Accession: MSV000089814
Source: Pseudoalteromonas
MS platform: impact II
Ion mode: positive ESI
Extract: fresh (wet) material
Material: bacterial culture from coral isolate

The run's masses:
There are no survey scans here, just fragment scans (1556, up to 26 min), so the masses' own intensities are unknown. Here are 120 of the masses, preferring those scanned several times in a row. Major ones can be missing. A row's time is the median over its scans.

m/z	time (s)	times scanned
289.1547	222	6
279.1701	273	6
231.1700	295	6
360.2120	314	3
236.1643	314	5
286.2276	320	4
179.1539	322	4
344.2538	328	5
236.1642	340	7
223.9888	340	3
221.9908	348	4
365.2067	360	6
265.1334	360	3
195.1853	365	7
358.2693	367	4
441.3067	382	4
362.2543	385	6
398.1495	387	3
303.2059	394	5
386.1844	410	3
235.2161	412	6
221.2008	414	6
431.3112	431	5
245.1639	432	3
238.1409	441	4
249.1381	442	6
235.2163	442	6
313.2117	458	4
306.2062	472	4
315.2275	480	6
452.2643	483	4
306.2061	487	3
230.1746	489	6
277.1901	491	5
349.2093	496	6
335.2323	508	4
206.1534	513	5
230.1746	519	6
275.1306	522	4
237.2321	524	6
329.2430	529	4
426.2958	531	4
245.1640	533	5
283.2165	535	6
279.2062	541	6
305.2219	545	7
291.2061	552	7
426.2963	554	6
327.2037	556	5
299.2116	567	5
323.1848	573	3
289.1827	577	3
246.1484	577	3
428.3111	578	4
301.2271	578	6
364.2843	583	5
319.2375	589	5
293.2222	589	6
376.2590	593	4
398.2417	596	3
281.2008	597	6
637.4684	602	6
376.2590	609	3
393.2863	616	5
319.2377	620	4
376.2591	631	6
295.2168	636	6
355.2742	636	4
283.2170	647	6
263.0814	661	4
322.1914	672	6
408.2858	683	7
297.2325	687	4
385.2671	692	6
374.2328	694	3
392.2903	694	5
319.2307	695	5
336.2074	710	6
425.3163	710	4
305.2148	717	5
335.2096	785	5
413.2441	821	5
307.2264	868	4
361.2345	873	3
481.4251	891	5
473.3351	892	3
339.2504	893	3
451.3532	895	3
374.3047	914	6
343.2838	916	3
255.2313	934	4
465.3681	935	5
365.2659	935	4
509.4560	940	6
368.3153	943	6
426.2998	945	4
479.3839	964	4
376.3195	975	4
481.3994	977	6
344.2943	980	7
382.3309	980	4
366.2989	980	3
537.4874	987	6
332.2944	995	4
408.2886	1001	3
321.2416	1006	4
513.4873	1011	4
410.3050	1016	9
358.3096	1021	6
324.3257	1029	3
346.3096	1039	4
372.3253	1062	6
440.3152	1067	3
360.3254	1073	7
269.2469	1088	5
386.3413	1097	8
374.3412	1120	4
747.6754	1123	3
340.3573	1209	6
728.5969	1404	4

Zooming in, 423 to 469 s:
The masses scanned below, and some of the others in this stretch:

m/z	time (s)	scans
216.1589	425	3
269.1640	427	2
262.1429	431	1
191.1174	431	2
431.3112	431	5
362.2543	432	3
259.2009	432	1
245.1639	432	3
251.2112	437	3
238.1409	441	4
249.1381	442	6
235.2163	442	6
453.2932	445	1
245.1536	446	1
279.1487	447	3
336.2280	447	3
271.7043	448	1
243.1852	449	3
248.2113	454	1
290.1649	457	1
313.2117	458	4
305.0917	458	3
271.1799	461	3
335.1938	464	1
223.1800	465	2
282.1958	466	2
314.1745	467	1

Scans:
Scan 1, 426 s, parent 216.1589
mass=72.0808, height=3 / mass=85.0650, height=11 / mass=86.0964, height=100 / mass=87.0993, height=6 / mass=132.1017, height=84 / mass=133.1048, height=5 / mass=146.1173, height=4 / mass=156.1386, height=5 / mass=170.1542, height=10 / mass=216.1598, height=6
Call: Composition C11H22NO3+; not identified further. Estimated probability 1.00. Likely class: Carboxylic acids and derivatives.
Peak formulas, by exact mass:
216.1598 C11H22NO3+ precursor
170.1542 C10H20NO+
156.1386 C9H18NO+
132.1017 C6H14NO2+
86.0964 C5H12N+
85.0650 C5H9O+

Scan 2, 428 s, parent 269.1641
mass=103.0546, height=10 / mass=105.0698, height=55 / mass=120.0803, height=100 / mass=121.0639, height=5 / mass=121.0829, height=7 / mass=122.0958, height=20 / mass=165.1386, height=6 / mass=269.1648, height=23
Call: Likely formula C17H20N2O ([M+H]+, ion C17H21N2O+). Estimated probability 0.98.
Peak formulas, by exact mass:
269.1648 C17H21N2O+ precursor
165.1386 C10H17N2+
122.0958 C8H12N+
121.0639 C8H9O+
120.0803 C8H10N+
105.0698 C8H9+
103.0546 C8H7+
Ranked candidates for C17H20N2O [M+H]+:
2-amino-3-phenyl-N-(2-phenylethyl)propanamide, NC(Cc1ccccc1)C(=O)NCCc1ccccc1 (in silico), p=0.14
not listed, p=0.86

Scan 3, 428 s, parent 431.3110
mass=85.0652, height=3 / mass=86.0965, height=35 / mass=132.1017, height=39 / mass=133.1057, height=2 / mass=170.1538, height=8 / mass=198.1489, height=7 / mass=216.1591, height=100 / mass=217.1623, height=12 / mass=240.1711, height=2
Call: Composition C22H43N2O6+; not identified further. Estimated probability 0.99. Likely class: Carboxylic acids and derivatives.
Peak formulas, by exact mass:
216.1591 C11H22NO3+
198.1489 C11H20NO2+
170.1538 C10H20NO+
132.1017 C6H14NO2+
86.0965 C5H12N+

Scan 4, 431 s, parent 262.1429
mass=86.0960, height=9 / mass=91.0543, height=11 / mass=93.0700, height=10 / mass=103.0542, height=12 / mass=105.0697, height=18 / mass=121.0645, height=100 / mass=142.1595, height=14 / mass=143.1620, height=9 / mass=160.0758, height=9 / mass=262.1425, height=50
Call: Composition C15H20NO3+; not identified further. Estimated probability 0.94. Likely class: Phenols.
Peak formulas, by exact mass:
262.1425 C15H20NO3+ precursor
160.0758 C10H10NO+
121.0645 C8H9O+
105.0697 C8H9+
103.0542 C8H7+
93.0700 C7H9+
91.0543 C7H7+
86.0960 C5H12N+

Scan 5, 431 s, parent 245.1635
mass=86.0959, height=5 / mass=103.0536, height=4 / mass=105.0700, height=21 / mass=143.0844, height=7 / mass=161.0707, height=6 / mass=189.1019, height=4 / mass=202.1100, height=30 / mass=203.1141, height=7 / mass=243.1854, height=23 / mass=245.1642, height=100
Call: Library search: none. No formula scored well. Precursor loses C4H8 to 189.1019. Fragments with one fitting formula: 105.0700 C8H9+, 103.0536 C8H7+, 86.0959 C5H12N+.

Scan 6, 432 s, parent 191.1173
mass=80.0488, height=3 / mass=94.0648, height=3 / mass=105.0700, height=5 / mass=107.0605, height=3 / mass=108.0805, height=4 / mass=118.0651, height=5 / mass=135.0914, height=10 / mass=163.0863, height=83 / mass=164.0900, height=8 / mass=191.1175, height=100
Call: Likely formula C11H14N2O ([M+H]+, ion C11H15N2O+). Estimated probability 0.87.
Peak formulas, by exact mass:
191.1175 C11H15N2O+ precursor
163.0863 C9H11N2O+
135.0914 C8H11N2+
118.0651 C8H8N+
108.0805 C7H10N+
105.0700 C8H9+

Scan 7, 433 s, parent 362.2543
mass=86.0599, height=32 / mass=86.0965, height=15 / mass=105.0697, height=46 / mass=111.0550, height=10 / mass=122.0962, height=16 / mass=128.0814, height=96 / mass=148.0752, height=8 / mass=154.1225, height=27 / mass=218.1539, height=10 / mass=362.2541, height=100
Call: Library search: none. Tentative formulas, best first: C19H32N5O2+, score 0.23. Fragments with one fitting formula: 154.1225 C9H16NO+, 128.0814 C5H10N3O+, 122.0962 C8H12N+, 111.0550 C5H7N2O+, 105.0697 C8H9+, 86.0965 C5H12N+, 86.0599 C4H8NO+.

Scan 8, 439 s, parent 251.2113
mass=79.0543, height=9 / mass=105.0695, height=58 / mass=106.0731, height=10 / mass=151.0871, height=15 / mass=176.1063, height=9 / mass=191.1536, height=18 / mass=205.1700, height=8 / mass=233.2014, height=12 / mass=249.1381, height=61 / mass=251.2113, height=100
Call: Ion formula probably C15H27N2O+. Estimated probability 0.87.
Peak formulas, by exact mass:
251.2113 C15H27N2O+ precursor
233.2014 C15H25N2+
205.1700 C13H21N2+
191.1536 C12H19N2+
151.0871 C8H11N2O+
105.0695 C8H9+
79.0543 C6H7+

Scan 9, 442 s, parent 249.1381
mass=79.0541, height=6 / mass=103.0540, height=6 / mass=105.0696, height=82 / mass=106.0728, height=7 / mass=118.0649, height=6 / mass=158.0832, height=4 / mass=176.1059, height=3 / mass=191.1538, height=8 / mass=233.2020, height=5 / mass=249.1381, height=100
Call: Composition C17H17N2+; not identified further. Estimated probability 1.00.
Peak formulas, by exact mass:
249.1381 C17H17N2+ precursor
118.0649 C8H8N+
105.0696 C8H9+
103.0540 C8H7+
79.0541 C6H7+

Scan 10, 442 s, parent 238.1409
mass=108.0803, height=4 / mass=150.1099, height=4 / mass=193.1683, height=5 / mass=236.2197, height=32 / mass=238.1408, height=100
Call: Composition C11H21NNaO3+; not identified further. This ion alone may not settle the call.

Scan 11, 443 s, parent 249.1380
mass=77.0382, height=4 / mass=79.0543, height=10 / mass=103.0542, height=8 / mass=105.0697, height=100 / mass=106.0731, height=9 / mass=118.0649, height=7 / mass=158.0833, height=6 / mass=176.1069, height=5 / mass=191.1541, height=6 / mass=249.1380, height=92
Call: Composition C17H17N2+; not identified further. Estimated probability 1.00.
Peak formulas, by exact mass:
249.1380 C17H17N2+ precursor
118.0649 C8H8N+
105.0697 C8H9+
103.0542 C8H7+
79.0543 C6H7+

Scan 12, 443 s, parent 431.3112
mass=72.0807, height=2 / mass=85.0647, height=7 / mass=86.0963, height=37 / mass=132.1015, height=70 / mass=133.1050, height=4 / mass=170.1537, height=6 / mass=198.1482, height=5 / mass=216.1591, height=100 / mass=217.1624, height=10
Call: Composition C22H43N2O6+; not identified further. Estimated probability 0.99. Likely class: Carboxylic acids and derivatives.
Peak formulas, by exact mass:
216.1591 C11H22NO3+
198.1482 C11H20NO2+
170.1537 C10H20NO+
132.1015 C6H14NO2+
86.0963 C5H12N+
85.0647 C5H9O+

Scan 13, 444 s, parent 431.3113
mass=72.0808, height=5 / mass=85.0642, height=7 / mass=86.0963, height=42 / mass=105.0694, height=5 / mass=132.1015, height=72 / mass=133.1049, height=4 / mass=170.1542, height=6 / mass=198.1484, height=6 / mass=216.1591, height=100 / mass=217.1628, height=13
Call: Composition C22H43N2O6+; not identified further. Estimated probability 0.99. Likely class: Carboxylic acids and derivatives.
Peak formulas, by exact mass:
216.1591 C11H22NO3+
198.1484 C11H20NO2+
170.1542 C10H20NO+
132.1015 C6H14NO2+
105.0694 C8H9+
86.0963 C5H12N+
85.0642 C5H9O+
72.0808 C4H10N+

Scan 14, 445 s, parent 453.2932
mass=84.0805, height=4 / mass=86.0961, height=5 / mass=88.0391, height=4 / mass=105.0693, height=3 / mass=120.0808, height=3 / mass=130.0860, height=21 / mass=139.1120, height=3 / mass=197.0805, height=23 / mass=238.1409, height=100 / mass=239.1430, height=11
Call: Composition C22H42N2NaO6+; not identified further. This ion alone may not settle the call. Estimated probability 0.97.
Peak formulas, by exact mass:
238.1409 C11H21NNaO3+
197.0805 C10H13O4+
130.0860 C6H12NO2+
86.0961 C5H12N+

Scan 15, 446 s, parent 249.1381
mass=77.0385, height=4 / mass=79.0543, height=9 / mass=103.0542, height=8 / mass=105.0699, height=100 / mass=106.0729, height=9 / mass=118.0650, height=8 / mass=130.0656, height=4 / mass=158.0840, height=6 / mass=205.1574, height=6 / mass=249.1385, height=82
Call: Composition C17H17N2+; not identified further. Estimated probability 1.00.
Peak formulas, by exact mass:
249.1385 C17H17N2+ precursor
118.0650 C8H8N+
105.0699 C8H9+
103.0542 C8H7+
79.0543 C6H7+

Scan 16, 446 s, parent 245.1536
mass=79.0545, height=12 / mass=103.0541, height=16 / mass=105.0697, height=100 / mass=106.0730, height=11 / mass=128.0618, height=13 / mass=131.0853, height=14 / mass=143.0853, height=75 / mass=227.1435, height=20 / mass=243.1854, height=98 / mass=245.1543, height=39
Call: Composition C16H21O2+; not identified further. Estimated probability 0.93.
Peak formulas, by exact mass:
245.1543 C16H21O2+ precursor
227.1435 C16H19O+
143.0853 C11H11+
131.0853 C10H11+
128.0618 C10H8+•
105.0697 C8H9+
103.0541 C8H7+
79.0545 C6H7+

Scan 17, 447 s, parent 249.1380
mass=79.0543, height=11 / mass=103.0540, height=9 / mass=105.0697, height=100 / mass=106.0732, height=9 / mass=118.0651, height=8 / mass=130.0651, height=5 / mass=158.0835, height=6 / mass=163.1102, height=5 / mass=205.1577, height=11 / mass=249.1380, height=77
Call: Composition C17H17N2+; not identified further. Estimated probability 1.00.
Peak formulas, by exact mass:
249.1380 C17H17N2+ precursor
130.0651 C9H8N+
118.0651 C8H8N+
105.0697 C8H9+
103.0540 C8H7+
79.0543 C6H7+

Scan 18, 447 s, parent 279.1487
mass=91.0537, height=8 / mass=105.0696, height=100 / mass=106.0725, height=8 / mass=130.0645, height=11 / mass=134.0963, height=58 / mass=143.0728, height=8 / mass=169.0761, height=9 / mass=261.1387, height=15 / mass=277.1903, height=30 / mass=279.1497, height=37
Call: Likely 1-(1H-indol-3-yl)-2-(2-phenylethylamino)ethanone, O=C(CNCCc1ccccc1)c1c[nH]c2ccccc12 (C18H18N2O, [M+H]+). Estimated probability 0.72.
Peak formulas, by exact mass:
279.1497 C18H19N2O+ precursor
261.1387 C18H17N2+
169.0761 C11H9N2+
134.0963 C9H12N+ (*CNCCc1ccccc1)
130.0645 C9H8N+ indolylmethyl (quinolinium)
105.0696 C8H9+ (*CCc1ccccc1)
91.0537 C7H7+ benzyl/tropylium
Ranked candidates for C18H18N2O [M+H]+:
1-(1H-indol-3-yl)-2-(2-phenylethylamino)ethanone, O=C(CNCCc1ccccc1)c1c[nH]c2ccccc12, p=0.72
not listed, p=0.28

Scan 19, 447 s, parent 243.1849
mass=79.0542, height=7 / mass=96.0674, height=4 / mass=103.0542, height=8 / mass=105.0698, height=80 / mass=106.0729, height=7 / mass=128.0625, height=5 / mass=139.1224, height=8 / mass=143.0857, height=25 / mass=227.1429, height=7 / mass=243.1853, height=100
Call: Likely formula C16H23N2 ([M]+, ion C16H23N2+). Estimated probability 0.77.
Peak formulas, by exact mass:
243.1853 C16H23N2+ precursor
143.0857 C11H11+
139.1224 C8H15N2+
105.0698 C8H9+
103.0542 C8H7+
79.0542 C6H7+
Ranked candidates for C16H23N2 [M]+:
CCCCCn1cc[n+](CCc2ccccc2)c1 (in silico), p=0.16
not listed, p=0.84

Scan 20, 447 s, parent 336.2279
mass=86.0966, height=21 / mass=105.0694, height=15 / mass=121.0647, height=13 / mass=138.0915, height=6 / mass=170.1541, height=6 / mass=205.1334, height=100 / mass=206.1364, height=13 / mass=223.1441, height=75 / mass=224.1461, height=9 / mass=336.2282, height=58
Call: Formula only (level 4): C18H29N3O3, [M+H]+.
Peak formulas, by exact mass:
336.2282 C18H30N3O3+ precursor
223.1441 C12H19N2O2+
205.1334 C12H17N2O+
170.1541 C10H20NO+
138.0915 C8H12NO+
121.0647 C8H9O+
105.0694 C8H9+
86.0966 C5H12N+

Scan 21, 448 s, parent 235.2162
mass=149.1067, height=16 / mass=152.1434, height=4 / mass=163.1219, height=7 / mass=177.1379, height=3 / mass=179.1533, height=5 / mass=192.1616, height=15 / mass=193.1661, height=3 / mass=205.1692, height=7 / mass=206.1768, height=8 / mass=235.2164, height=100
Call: Likely formula C15H26N2 ([M+H]+, ion C15H27N2+). Estimated probability 0.98.
Peak formulas, by exact mass:
235.2164 C15H27N2+ precursor
206.1768 C13H22N2+•
205.1692 C13H21N2+
192.1616 C12H20N2+•
179.1533 C11H19N2+
177.1379 C11H17N2+
163.1219 C10H15N2+
152.1434 C10H18N+
149.1067 C9H13N2+

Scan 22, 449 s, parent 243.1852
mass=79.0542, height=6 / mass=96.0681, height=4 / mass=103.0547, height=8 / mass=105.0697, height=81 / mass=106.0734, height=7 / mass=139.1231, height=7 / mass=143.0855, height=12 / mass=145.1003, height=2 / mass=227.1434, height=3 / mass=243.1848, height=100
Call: Likely formula C16H23N2 ([M]+, ion C16H23N2+). Estimated probability 0.79.
Peak formulas, by exact mass:
243.1848 C16H23N2+ precursor
143.0855 C11H11+
139.1231 C8H15N2+
105.0697 C8H9+
103.0547 C8H7+
79.0542 C6H7+
Ranked candidates for C16H23N2 [M]+:
CCCCCn1cc[n+](CCc2ccccc2)c1 (in silico), p=0.16
not listed, p=0.84

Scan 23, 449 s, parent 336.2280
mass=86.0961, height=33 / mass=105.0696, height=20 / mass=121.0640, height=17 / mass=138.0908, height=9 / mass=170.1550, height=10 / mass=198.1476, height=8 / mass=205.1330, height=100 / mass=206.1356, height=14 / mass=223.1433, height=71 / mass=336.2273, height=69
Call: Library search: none. Tentative formulas, best first: C18H30N3O3+, score 0.85. If right, neutral C18H29N3O3, [M+H]+. Under C18H30N3O3+: peaks explained: 223.1433 C12H19N2O2+, 205.1330 C12H17N2O+, 198.1476 C11H20NO2+, 138.0908 C8H12NO+, 121.0640 C8H9O+, 105.0696 C8H9+, 86.0961 C5H12N+.

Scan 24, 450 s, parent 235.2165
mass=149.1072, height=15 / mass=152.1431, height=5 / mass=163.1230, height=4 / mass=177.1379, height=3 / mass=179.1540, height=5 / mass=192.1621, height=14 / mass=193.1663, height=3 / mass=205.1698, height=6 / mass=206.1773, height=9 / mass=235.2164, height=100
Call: Likely formula C15H26N2 ([M+H]+, ion C15H27N2+). Estimated probability 0.97.
Peak formulas, by exact mass:
235.2164 C15H27N2+ precursor
206.1773 C13H22N2+•
205.1698 C13H21N2+
192.1621 C12H20N2+•
179.1540 C11H19N2+
177.1379 C11H17N2+
163.1230 C10H15N2+
152.1431 C10H18N+
149.1072 C9H13N2+

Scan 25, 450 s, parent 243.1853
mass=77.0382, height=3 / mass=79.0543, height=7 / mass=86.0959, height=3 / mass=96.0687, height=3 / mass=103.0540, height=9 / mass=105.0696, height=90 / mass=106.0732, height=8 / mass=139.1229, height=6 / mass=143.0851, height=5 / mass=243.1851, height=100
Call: Likely formula C16H23N2 ([M]+, ion C16H23N2+). Estimated probability 0.80.
Peak formulas, by exact mass:
243.1851 C16H23N2+ precursor
143.0851 C11H11+
139.1229 C8H15N2+
105.0696 C8H9+
103.0540 C8H7+
79.0543 C6H7+
Ranked candidates for C16H23N2 [M]+:
CCCCCn1cc[n+](CCc2ccccc2)c1 (in silico), p=0.16
not listed, p=0.84

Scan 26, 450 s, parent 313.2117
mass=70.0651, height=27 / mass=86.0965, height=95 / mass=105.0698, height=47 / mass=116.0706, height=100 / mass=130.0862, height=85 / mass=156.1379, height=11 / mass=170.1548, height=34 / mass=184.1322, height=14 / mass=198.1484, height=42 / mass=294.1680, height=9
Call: Likely formula C16H28N2O4 ([M+H]+, ion C16H29N2O4+). Estimated probability 0.99. Likely class: Carboxylic acids and derivatives.
Peak formulas, by exact mass:
198.1484 C11H20NO2+
184.1322 C10H18NO2+
156.1379 C9H18NO+
130.0862 C6H12NO2+
116.0706 C5H10NO2+
105.0698 C8H9+
86.0965 C5H12N+
70.0651 C4H8N+

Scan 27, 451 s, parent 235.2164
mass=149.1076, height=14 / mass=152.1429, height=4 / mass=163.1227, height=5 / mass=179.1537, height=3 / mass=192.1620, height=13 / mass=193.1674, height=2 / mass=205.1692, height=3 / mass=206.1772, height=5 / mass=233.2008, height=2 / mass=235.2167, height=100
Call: Likely formula C15H26N2 ([M+H]+, ion C15H27N2+). Estimated probability 0.99.
Peak formulas, by exact mass:
235.2167 C15H27N2+ precursor
206.1772 C13H22N2+•
205.1692 C13H21N2+
192.1620 C12H20N2+•
179.1537 C11H19N2+
163.1227 C10H15N2+
152.1429 C10H18N+
149.1076 C9H13N2+

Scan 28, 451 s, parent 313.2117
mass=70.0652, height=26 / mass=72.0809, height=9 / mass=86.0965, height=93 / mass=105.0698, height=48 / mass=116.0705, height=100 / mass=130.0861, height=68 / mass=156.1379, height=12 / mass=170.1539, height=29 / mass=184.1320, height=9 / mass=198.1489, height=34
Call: Likely formula C16H28N2O4 ([M+H]+, ion C16H29N2O4+). Estimated probability 0.99. Likely class: Carboxylic acids and derivatives.
Peak formulas, by exact mass:
198.1489 C11H20NO2+
184.1320 C10H18NO2+
170.1539 C10H20NO+
156.1379 C9H18NO+
130.0861 C6H12NO2+
116.0705 C5H10NO2+
105.0698 C8H9+
86.0965 C5H12N+
72.0809 C4H10N+
70.0652 C4H8N+

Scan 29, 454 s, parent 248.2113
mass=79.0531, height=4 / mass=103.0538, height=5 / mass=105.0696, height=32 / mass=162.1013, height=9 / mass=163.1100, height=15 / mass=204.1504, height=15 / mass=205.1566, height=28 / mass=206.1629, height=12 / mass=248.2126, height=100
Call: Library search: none. Tentative formulas, best first: C15H26N3+, score 0.48. Fragments with one fitting formula: 105.0696 C8H9+, 103.0538 C8H7+.

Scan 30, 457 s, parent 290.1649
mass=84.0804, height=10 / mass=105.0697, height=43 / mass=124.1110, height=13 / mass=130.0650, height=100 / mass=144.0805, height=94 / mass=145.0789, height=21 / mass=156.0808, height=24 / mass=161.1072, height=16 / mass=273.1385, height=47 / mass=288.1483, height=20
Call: Likely formula C19H19N3 ([M+H]+, ion C19H20N3+). Estimated probability 0.95. Likely class: Indoles and derivatives.
Peak formulas, by exact mass:
273.1385 C19H17N2+
161.1072 C10H13N2+
156.0808 C11H10N+
144.0805 C10H10N+
130.0650 C9H8N+
124.1110 C8H14N+
105.0697 C8H9+
84.0804 C5H10N+

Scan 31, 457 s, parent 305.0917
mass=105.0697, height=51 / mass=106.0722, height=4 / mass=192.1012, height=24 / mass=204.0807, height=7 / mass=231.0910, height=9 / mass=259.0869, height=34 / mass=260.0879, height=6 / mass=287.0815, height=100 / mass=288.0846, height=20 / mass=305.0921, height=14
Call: Likely formula C18H12N2O3 ([M+H]+, ion C18H13N2O3+). Estimated probability 0.86.
Peak formulas, by exact mass:
305.0921 C18H13N2O3+ precursor
287.0815 C18H11N2O2+
259.0869 C17H11N2O+
231.0910 C16H11N2+
204.0807 C15H10N+

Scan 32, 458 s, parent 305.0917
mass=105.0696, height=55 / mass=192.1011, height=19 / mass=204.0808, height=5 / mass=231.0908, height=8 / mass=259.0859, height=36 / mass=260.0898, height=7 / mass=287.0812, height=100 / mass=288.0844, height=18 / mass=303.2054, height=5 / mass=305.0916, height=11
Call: Likely formula C18H12N2O3 ([M+H]+, ion C18H13N2O3+). Estimated probability 0.85.
Peak formulas, by exact mass:
305.0916 C18H13N2O3+ precursor
287.0812 C18H11N2O2+
259.0859 C17H11N2O+
231.0908 C16H11N2+
204.0808 C15H10N+

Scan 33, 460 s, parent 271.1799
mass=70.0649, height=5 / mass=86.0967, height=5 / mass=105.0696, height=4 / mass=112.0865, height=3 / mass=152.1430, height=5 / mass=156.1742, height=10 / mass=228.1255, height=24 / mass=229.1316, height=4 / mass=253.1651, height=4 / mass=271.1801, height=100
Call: Composition C17H23N2O+; not identified further. Estimated probability 0.91.
Peak formulas, by exact mass:
271.1801 C17H23N2O+ precursor
228.1255 C14H16N2O+•
152.1430 C10H18N+
105.0696 C8H9+
86.0967 C5H12N+
70.0649 C4H8N+

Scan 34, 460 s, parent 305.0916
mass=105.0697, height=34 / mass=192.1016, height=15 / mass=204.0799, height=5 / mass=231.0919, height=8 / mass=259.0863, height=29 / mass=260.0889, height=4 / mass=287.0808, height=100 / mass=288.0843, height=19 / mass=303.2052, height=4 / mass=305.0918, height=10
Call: Likely formula C18H12N2O3 ([M+H]+, ion C18H13N2O3+). Estimated probability 0.86.
Peak formulas, by exact mass:
305.0918 C18H13N2O3+ precursor
287.0808 C18H11N2O2+
259.0863 C17H11N2O+
231.0919 C16H11N2+
204.0799 C15H10N+

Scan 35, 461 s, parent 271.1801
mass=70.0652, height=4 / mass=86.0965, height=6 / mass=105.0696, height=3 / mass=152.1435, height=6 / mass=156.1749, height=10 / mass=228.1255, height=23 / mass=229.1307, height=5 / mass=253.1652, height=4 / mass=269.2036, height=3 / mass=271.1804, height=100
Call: Composition C17H23N2O+; not identified further. Estimated probability 0.91.
Peak formulas, by exact mass:
271.1804 C17H23N2O+ precursor
228.1255 C14H16N2O+•
152.1435 C10H18N+
105.0696 C8H9+
86.0965 C5H12N+
70.0652 C4H8N+

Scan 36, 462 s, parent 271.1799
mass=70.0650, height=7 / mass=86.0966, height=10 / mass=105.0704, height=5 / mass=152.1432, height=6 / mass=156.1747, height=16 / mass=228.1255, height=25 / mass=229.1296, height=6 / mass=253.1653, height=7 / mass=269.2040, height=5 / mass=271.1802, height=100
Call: Composition C17H23N2O+; not identified further. Estimated probability 0.91.
Peak formulas, by exact mass:
271.1802 C17H23N2O+ precursor
228.1255 C14H16N2O+•
152.1432 C10H18N+
105.0704 C8H9+
86.0966 C5H12N+
70.0650 C4H8N+

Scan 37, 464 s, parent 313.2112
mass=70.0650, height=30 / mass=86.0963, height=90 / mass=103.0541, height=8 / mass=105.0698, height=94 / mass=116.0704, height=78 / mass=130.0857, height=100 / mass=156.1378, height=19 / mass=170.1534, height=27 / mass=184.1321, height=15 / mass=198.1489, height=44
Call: Likely formula C16H28N2O4 ([M+H]+, ion C16H29N2O4+). Estimated probability 0.99. Likely class: Carboxylic acids and derivatives.
Peak formulas, by exact mass:
198.1489 C11H20NO2+
184.1321 C10H18NO2+
170.1534 C10H20NO+
156.1378 C9H18NO+
130.0857 C6H12NO2+
116.0704 C5H10NO2+
105.0698 C8H9+
103.0541 C8H7+
86.0963 C5H12N+
70.0650 C4H8N+

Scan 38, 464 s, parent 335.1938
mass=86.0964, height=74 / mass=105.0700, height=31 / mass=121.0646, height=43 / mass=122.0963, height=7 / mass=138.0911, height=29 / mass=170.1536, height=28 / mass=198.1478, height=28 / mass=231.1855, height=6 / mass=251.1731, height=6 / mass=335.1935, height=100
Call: Likely formula C16H28N2O4 ([M+Na]+, ion C16H28N2NaO4+). Estimated probability 0.92. Likely class: Carboxylic acids and derivatives. This ion alone may not settle the call.
Peak formulas, by exact mass:
335.1935 C16H28N2NaO4+ precursor
251.1731 C12H24N2NaO2+
231.1855 C15H23N2+
198.1478 C11H20NO2+
170.1536 C10H20NO+
138.0911 C8H12NO+
122.0963 C8H12N+
121.0646 C8H9O+
105.0700 C8H9+
86.0964 C5H12N+

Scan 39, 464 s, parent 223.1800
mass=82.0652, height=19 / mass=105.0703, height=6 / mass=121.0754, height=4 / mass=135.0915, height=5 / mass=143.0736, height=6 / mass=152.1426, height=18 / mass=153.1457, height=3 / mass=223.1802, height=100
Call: Likely formula C13H22N2O ([M+H]+, ion C13H23N2O+). Estimated probability 0.77.
Peak formulas, by exact mass:
223.1802 C13H23N2O+ precursor
152.1426 C10H18N+
135.0915 C8H11N2+
121.0754 C7H9N2+
105.0703 C8H9+
82.0652 C5H8N+

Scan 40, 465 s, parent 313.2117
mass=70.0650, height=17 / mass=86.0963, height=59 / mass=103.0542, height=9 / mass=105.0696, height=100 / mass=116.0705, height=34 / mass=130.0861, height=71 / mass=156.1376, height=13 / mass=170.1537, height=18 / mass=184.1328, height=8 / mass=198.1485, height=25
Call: Likely formula C16H28N2O4 ([M+H]+, ion C16H29N2O4+). Estimated probability 0.99. Likely class: Carboxylic acids and derivatives.
Peak formulas, by exact mass:
198.1485 C11H20NO2+
184.1328 C10H18NO2+
170.1537 C10H20NO+
156.1376 C9H18NO+
130.0861 C6H12NO2+
116.0705 C5H10NO2+
105.0696 C8H9+
103.0542 C8H7+
86.0963 C5H12N+
70.0650 C4H8N+

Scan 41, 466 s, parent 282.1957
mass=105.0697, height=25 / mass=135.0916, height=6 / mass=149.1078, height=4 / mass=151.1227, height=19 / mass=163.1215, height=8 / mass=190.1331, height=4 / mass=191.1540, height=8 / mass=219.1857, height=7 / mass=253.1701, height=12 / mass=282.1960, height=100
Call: Likely formula C18H23N3 ([M+H]+, ion C18H24N3+). Estimated probability 0.97.
Peak formulas, by exact mass:
282.1960 C18H24N3+ precursor
253.1701 C17H21N2+
191.1540 C12H19N2+
190.1331 C11H16N3+
151.1227 C9H15N2+
149.1078 C9H13N2+
135.0916 C8H11N2+
105.0697 C8H9+

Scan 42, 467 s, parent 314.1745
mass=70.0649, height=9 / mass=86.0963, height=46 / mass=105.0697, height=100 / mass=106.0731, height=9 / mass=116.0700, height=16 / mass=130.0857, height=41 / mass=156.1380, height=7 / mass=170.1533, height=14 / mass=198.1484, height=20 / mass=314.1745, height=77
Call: Composition C19H24NO3+; not identified further. Estimated probability 0.99.
Peak formulas, by exact mass:
314.1745 C19H24NO3+ precursor
198.1484 C11H20NO2+
156.1380 C9H18NO+
130.0857 C6H12NO2+
116.0700 C5H10NO2+
105.0697 C8H9+
86.0963 C5H12N+
70.0649 C4H8N+

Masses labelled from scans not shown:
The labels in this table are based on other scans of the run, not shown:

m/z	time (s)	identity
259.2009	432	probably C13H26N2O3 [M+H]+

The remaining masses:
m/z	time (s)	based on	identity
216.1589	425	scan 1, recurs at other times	C11H22NO3+ (perhaps background, or a peak's tail)
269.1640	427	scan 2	probably C17H20N2O [M+H]+
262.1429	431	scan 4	C15H20NO3+
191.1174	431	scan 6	probably C11H14N2O [M+H]+
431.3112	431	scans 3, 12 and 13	C22H43N2O6+
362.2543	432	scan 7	no label
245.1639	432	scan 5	no label
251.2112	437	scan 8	tentatively C15H27N2O+
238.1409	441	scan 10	probably C11H21NNaO3+
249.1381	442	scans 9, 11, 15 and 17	C17H17N2+
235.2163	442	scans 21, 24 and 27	probably C15H26N2 [M+H]+
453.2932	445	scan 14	probably C22H42N2NaO6+
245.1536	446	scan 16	C16H21O2+
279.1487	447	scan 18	likely 1-(1H-indol-3-yl)-2-(2-phenylethylamino)ethanone, C18H18N2O [M+H]+
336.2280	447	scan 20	probably C18H29N3O3 [M+H]+
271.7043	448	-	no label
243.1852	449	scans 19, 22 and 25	probably C16H23N2 [M]+
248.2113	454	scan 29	no label
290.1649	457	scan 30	probably C19H19N3 [M+H]+
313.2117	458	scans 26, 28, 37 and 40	probably C16H28N2O4 [M+H]+
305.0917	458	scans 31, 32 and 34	probably C18H12N2O3 [M+H]+
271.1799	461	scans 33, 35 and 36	C17H23N2O+
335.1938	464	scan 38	probably C16H28N2O4 [M+Na]+
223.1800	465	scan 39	probably C13H22N2O [M+H]+
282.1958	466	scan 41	probably C18H23N3 [M+H]+
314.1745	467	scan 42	C19H24NO3+